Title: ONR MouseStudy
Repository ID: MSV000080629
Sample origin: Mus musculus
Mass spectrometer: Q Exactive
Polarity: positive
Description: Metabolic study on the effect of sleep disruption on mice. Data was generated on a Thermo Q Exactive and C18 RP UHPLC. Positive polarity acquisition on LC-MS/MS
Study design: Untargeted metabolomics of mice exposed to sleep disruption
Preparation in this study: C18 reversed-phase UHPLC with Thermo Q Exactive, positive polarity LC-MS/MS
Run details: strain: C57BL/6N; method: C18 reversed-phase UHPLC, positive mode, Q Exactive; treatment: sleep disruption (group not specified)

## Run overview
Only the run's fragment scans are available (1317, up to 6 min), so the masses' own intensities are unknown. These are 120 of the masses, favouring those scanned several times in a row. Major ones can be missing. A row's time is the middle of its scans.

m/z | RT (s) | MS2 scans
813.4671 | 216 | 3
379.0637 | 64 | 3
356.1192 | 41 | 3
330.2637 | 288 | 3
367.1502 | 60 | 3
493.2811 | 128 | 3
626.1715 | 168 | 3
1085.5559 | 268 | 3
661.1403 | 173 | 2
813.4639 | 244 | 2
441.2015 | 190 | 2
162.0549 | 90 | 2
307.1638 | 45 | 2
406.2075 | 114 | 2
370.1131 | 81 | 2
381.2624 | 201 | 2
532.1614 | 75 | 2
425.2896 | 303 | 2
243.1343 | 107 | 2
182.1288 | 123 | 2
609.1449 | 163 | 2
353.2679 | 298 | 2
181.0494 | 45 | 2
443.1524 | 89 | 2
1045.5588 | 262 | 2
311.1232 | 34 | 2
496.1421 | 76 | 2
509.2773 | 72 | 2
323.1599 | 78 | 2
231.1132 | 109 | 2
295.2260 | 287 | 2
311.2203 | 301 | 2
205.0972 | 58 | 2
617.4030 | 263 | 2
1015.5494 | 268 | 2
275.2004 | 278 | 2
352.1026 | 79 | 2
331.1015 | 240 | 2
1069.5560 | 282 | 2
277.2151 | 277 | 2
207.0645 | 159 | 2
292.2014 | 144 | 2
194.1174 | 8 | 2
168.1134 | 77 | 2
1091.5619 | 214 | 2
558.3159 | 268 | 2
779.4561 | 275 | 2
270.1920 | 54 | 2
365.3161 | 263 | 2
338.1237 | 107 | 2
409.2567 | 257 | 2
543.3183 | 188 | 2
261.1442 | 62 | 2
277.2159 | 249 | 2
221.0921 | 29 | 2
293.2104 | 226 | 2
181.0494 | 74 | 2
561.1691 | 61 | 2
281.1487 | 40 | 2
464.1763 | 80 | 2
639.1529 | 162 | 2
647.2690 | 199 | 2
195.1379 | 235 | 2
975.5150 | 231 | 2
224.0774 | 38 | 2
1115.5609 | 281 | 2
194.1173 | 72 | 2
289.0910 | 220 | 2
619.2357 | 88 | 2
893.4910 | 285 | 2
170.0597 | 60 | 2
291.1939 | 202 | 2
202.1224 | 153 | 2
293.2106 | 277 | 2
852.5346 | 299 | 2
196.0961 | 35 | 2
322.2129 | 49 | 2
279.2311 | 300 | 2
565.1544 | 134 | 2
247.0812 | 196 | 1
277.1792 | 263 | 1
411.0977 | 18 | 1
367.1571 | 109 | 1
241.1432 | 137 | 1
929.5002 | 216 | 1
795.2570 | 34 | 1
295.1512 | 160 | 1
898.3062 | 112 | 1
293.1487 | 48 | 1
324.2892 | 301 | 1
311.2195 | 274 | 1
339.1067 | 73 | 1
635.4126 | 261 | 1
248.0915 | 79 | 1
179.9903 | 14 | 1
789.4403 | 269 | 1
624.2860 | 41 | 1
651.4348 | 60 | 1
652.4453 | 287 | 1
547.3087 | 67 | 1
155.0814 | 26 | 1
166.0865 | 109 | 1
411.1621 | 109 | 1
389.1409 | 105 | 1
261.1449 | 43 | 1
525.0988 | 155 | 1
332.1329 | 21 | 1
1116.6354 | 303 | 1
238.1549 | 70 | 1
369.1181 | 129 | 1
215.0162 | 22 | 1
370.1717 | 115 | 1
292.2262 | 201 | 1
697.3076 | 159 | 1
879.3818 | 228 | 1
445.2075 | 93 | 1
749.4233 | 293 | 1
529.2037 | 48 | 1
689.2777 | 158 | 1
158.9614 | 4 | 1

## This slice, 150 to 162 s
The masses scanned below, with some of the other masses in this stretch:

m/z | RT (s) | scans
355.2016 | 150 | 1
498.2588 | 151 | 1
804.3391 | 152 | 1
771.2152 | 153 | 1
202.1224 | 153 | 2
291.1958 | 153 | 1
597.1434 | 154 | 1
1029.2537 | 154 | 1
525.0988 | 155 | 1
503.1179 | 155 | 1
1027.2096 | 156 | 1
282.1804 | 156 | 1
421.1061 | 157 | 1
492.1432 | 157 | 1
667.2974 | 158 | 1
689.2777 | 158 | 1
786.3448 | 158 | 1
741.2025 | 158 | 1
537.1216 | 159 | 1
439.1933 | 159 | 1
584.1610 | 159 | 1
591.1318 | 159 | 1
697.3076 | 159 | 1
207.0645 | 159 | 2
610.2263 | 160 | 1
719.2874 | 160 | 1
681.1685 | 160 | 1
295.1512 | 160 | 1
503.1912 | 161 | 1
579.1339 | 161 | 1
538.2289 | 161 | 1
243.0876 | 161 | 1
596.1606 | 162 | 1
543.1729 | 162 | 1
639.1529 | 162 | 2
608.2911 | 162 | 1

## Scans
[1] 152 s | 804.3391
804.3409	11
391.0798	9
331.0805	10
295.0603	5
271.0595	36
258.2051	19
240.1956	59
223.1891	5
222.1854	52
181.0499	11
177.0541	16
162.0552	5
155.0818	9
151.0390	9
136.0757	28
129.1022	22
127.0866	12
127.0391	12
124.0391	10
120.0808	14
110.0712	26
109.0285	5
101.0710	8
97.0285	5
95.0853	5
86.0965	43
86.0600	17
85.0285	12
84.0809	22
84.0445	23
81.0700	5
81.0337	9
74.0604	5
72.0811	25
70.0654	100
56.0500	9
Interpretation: By mass alone: 86.0965 C5H12N+, 84.0809 C5H10N+, 84.0445 C4H6NO+, 72.0811 C4H10N+, 70.0654 C4H8N+. Formula: undetermined. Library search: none.

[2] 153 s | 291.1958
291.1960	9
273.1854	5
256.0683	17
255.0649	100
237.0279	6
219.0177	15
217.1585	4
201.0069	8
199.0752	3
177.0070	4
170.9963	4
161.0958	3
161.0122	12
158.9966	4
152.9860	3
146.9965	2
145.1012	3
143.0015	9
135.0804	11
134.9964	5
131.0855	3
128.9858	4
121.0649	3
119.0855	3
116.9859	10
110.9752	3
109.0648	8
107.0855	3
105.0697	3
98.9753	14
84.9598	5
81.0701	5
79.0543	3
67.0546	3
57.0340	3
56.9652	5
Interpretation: Composition C18H27O3+; not identified further. A better scan would help confirm this. Much of the strong signal is not assigned to this ion.

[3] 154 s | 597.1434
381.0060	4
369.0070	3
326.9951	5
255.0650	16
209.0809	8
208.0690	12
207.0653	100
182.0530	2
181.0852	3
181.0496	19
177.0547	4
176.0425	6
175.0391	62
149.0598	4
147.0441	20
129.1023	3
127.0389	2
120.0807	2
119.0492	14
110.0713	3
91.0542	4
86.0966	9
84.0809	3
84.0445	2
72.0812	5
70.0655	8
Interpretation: Tentative composition C26H29O16+.

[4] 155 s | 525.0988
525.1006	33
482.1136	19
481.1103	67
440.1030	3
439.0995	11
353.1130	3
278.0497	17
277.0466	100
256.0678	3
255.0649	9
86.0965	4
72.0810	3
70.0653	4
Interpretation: Precursor loses CO2 to 481.1103, C3H2O3 to 439.0995. [M+Na]+ of C24H22O12; probably Malonyldaidzin, O=C(O)CC(=O)OCC1OC(Oc2ccc3c(=O)c(-c4ccc(O)cc4)coc3c2)C(O)C(O)C1O or a near isomer.
Possible structures for C24H22O12 [M+Na]+ (probability): Malonyldaidzin, O=C(O)CC(=O)OCC1OC(Oc2ccc3c(=O)c(-c4ccc(O)cc4)coc3c2)C(O)C(O)C1O: 43% | O=C(O)CC(=O)OCC1OC(Oc2cc(O)c3c(=O)c(-c4ccccc4)coc3c2)C(O)C(O)C1O: 7% | none of these: 50%

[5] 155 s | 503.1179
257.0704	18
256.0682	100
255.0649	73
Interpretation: Appears at about the same time as scan 4, and together they fit one molecule, C24H22O12, as [M+Na]+ there and [M+H]+ here. So this ion is probably C24H23O12+.

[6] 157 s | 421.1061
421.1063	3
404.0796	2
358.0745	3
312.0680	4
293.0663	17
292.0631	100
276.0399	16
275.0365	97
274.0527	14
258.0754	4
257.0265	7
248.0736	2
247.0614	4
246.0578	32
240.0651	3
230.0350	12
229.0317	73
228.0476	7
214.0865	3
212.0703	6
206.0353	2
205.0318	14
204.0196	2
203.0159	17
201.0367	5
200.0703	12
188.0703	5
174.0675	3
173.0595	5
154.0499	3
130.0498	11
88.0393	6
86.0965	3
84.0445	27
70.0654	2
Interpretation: Precursor loses C5H7NO3 to 292.0631. Fragment formulas: 292.0631 C14H14NO4S+, 275.0365 C14H11O4S+, 246.0578 C13H12NO2S+, 229.0317 C13H9O2S+. C19H21N2O7S+; most likely C19H20N2O7S as [M+H]+. No structure assigned. Likely class: Carboxylic acids and derivatives.
Possible structures for C19H20N2O7S [M+H]+ (probability): CC1=C(SCC(NC(=O)CCC(N)C(=O)O)C(=O)O)C(=O)c2ccccc2C1=O (in silico): 15% | NC(CCC(=O)SCC(N=Cc1cc(O)c2ccccc2c1O)C(=O)O)C(=O)O (in silico): 3% | NC(CCC(=O)NC(CSCC1=CC(=O)c2ccccc2C1=O)C(=O)O)C(=O)O (in silico): 3% | none of these: 79%

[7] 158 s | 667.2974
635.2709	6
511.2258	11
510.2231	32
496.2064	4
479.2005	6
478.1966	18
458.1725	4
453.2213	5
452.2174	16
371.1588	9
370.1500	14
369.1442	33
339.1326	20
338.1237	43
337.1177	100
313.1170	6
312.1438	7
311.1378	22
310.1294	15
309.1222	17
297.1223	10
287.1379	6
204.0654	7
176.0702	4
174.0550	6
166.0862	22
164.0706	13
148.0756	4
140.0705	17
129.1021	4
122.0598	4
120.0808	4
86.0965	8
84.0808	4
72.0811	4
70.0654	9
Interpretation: Peaks explained: 510.2231 C27H32N3O7+, 369.1442 C20H21N2O5+, 339.1326 C19H19N2O4+, 337.1177 C19H17N2O4+, 311.1378 C18H19N2O3+, 166.0862 C9H12NO2+. C34H43N4O10+; most likely C34H42N4O10 as [M+H]+. No structure assigned.

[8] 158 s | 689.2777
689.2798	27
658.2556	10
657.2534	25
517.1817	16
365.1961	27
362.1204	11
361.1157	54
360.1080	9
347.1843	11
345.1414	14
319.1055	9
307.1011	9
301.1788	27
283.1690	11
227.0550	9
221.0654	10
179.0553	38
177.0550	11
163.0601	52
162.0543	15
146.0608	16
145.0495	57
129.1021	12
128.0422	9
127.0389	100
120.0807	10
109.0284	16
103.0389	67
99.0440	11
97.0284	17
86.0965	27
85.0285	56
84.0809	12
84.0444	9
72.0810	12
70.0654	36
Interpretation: Appears at about the same time as scan 7, and the two masses fit one molecule, C34H42N4O10, as [M+H]+ there and [M+Na]+ here. That would make the ion C34H42N4NaO10+.

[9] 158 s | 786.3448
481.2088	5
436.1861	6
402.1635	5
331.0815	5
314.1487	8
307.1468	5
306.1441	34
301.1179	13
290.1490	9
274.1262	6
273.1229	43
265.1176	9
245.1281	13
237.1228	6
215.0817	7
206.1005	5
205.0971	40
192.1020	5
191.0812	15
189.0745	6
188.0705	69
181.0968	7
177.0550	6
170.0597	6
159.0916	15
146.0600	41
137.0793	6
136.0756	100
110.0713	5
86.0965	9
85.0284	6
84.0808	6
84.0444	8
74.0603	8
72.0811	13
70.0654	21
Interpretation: By mass alone: 159.0916 C10H11N2+, 86.0965 C5H12N+, 74.0603 C3H8NO+, 72.0811 C4H10N+, 70.0654 C4H8N+. Formula: undetermined. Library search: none.

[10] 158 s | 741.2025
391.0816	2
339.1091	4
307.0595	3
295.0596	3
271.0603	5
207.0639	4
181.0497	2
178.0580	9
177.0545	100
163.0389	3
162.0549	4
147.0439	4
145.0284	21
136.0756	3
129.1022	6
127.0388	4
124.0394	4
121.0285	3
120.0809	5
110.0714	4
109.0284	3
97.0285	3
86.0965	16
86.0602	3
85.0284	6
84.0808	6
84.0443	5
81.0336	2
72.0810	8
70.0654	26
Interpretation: By mass alone: 86.0965 C5H12N+, 85.0284 C4H5O2+, 84.0808 C5H10N+, 72.0810 C4H10N+, 70.0654 C4H8N+. Formula: undetermined. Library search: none.

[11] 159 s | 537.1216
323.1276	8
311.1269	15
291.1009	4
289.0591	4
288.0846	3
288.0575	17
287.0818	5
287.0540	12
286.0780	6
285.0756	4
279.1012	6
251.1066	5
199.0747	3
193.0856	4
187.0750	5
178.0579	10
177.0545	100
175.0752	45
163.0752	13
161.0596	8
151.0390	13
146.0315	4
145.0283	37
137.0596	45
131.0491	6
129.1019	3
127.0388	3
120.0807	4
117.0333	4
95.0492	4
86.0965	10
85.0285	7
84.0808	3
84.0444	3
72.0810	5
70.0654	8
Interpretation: By mass alone: 86.0965 C5H12N+, 85.0285 C4H5O2+, 70.0654 C4H8N+. Formula: undetermined. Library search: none.

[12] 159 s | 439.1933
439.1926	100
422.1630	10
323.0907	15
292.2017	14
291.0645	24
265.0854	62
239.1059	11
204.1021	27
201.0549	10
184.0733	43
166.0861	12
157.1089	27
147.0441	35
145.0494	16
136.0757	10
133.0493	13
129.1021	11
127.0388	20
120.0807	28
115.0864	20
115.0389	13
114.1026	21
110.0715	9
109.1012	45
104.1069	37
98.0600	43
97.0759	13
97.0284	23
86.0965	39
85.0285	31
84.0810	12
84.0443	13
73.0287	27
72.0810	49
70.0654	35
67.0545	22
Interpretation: Precursor loses C12H20O10 to 115.0864. By mass alone: 109.1012 C8H13+, 104.1069 C5H14NO+, 86.0965 C5H12N+, 72.0810 C4H10N+, 70.0654 C4H8N+. Candidate ion formulas, none certain: C18H27N6O7+, score 0.29. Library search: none.

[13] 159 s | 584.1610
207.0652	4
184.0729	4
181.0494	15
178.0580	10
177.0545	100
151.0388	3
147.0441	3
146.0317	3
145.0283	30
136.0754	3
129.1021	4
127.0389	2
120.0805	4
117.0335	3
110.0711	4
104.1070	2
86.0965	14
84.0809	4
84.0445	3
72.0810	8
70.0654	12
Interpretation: Peaks explained: 177.0545 C10H9O3+, 145.0283 C9H5O2+. Tentative composition C25H30NO15+.
Possible structures for C25H26O15 [M+NH4]+ (probability): COc1cc(C=CC(=O)OC(C(=O)O)C(O)C(O)C(OC(=O)c2cc(OC)c(O)c(OC)c2)C(=O)O)ccc1O (in silico): 9% | COc1cc(C=CC(=O)OC(C(O)C(=O)O)C(O)C(OC(=O)c2cc(OC)c(O)c(OC)c2)C(=O)O)ccc1O (in silico): 4% | none of these: 87%

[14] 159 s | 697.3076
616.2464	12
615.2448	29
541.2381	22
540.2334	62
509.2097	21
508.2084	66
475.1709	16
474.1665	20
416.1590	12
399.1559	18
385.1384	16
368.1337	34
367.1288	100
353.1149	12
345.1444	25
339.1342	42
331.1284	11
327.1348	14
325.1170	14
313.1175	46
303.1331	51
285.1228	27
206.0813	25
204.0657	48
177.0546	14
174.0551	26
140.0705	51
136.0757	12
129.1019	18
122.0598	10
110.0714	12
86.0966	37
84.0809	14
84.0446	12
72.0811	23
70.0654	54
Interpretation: By mass alone: 86.0966 C5H12N+, 84.0809 C5H10N+, 84.0446 C4H6NO+, 72.0811 C4H10N+, 70.0654 C4H8N+. Formula: undetermined. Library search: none.

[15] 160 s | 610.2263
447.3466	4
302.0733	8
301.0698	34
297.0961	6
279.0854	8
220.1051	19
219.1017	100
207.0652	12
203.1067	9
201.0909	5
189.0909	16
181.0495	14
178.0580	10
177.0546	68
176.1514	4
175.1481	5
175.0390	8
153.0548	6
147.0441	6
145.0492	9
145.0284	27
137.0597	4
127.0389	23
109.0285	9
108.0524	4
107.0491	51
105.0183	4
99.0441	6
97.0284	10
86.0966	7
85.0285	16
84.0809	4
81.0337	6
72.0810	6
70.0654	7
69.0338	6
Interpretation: By mass alone: 86.0966 C5H12N+, 85.0285 C4H5O2+, 72.0810 C4H10N+, 70.0654 C4H8N+, 69.0338 C4H5O+. Formula: undetermined. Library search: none.

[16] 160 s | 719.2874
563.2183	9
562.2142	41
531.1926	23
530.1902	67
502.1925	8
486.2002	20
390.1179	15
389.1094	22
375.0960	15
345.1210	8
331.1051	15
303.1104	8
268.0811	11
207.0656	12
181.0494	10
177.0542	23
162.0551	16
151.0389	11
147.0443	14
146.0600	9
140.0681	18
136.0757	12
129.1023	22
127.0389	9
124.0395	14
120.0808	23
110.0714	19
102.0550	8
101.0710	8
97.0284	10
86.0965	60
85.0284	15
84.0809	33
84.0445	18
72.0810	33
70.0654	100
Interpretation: By mass alone: 120.0808 C8H10N+, 86.0965 C5H12N+, 84.0809 C5H10N+, 72.0810 C4H10N+, 70.0654 C4H8N+. Formula: undetermined. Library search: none.

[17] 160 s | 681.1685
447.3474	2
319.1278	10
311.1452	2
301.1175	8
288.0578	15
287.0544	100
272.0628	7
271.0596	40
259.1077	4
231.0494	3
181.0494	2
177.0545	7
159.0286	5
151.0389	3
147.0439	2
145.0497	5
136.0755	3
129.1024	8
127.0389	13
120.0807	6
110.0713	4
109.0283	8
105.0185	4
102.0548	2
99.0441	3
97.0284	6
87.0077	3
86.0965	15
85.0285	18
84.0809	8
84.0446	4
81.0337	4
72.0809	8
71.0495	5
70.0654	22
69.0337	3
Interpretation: By mass alone: 86.0965 C5H12N+, 85.0285 C4H5O2+, 84.0809 C5H10N+, 72.0809 C4H10N+, 70.0654 C4H8N+. Formula: undetermined. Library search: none.

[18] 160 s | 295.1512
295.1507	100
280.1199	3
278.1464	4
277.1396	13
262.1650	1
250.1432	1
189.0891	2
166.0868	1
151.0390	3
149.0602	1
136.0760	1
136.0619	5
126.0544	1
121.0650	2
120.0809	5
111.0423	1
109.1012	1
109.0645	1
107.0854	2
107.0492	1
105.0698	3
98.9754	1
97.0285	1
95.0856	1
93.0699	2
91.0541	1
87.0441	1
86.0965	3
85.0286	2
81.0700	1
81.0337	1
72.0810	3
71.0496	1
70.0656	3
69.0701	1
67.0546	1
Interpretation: Precursor loses H2O to 277.1396. By mass alone: 120.0809 C8H10N+, 105.0698 C8H9+, 86.0965 C5H12N+, 72.0810 C4H10N+, 70.0656 C4H8N+. Formula: undetermined. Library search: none.

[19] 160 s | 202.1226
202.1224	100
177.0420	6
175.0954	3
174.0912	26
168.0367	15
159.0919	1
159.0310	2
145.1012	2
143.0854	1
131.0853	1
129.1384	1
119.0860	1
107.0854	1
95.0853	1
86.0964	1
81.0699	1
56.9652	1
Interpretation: Precursor loses C2H4 to 174.0912. C13H16NO+; most likely C13H15NO as [M+H]+. No structure assigned. A better scan would help confirm this.
Possible structures for C13H15NO [M+H]+ (probability): 6-ethoxy-2,4-dimethylquinoline, CCOc1ccc2nc(C)cc(C)c2c1: 41% | none of these: 59%

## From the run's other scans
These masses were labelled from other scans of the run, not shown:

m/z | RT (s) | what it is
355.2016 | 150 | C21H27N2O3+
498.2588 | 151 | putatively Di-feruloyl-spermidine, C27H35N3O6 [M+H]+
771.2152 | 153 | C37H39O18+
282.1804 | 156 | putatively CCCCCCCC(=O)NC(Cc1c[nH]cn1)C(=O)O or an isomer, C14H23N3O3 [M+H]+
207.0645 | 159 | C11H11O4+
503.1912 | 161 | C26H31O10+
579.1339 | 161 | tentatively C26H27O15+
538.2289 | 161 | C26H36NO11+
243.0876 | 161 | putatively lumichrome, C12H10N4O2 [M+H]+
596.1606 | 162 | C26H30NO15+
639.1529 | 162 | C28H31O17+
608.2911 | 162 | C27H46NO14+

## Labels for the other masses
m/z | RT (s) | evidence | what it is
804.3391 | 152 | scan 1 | unassigned
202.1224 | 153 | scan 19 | probably C13H15NO [M+H]+
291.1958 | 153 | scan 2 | probably C18H27O3+ (the spectrum may be mixed)
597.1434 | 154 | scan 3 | tentatively C26H29O16+
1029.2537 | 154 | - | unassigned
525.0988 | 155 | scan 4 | likely Malonyldaidzin or an isomer, C24H22O12 [M+Na]+
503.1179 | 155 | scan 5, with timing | probably [M+H]+ of the molecule that gives 525.0988 (likely Malonyldaidzin or an isomer)
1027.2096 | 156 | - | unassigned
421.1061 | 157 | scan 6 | probably C19H20N2O7S [M+H]+
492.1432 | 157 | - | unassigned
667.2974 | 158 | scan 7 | probably C34H42N4O10 [M+H]+
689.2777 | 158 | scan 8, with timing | probably [M+Na]+ of the molecule that gives 667.2974 (C34H42N4O10)
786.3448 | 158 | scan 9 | unassigned
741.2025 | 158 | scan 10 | unassigned
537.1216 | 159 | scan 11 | unassigned
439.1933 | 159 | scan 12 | unassigned
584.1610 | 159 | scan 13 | tentatively C25H30NO15+
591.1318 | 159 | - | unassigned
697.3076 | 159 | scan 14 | unassigned
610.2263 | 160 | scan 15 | unassigned
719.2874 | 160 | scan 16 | unassigned
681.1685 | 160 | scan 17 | unassigned
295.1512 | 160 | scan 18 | unassigned
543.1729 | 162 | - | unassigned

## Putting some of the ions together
- At 155 s, 2 masses probably come from one molecule, likely Malonyldaidzin or an isomer (C24H22O12): 525.0988 [M+Na]+ and 503.1179 [M+H]+.
- At 158 s, 2 masses probably come from one molecule, C34H42N4O10: 667.2974 [M+H]+ and 689.2777 [M+Na]+.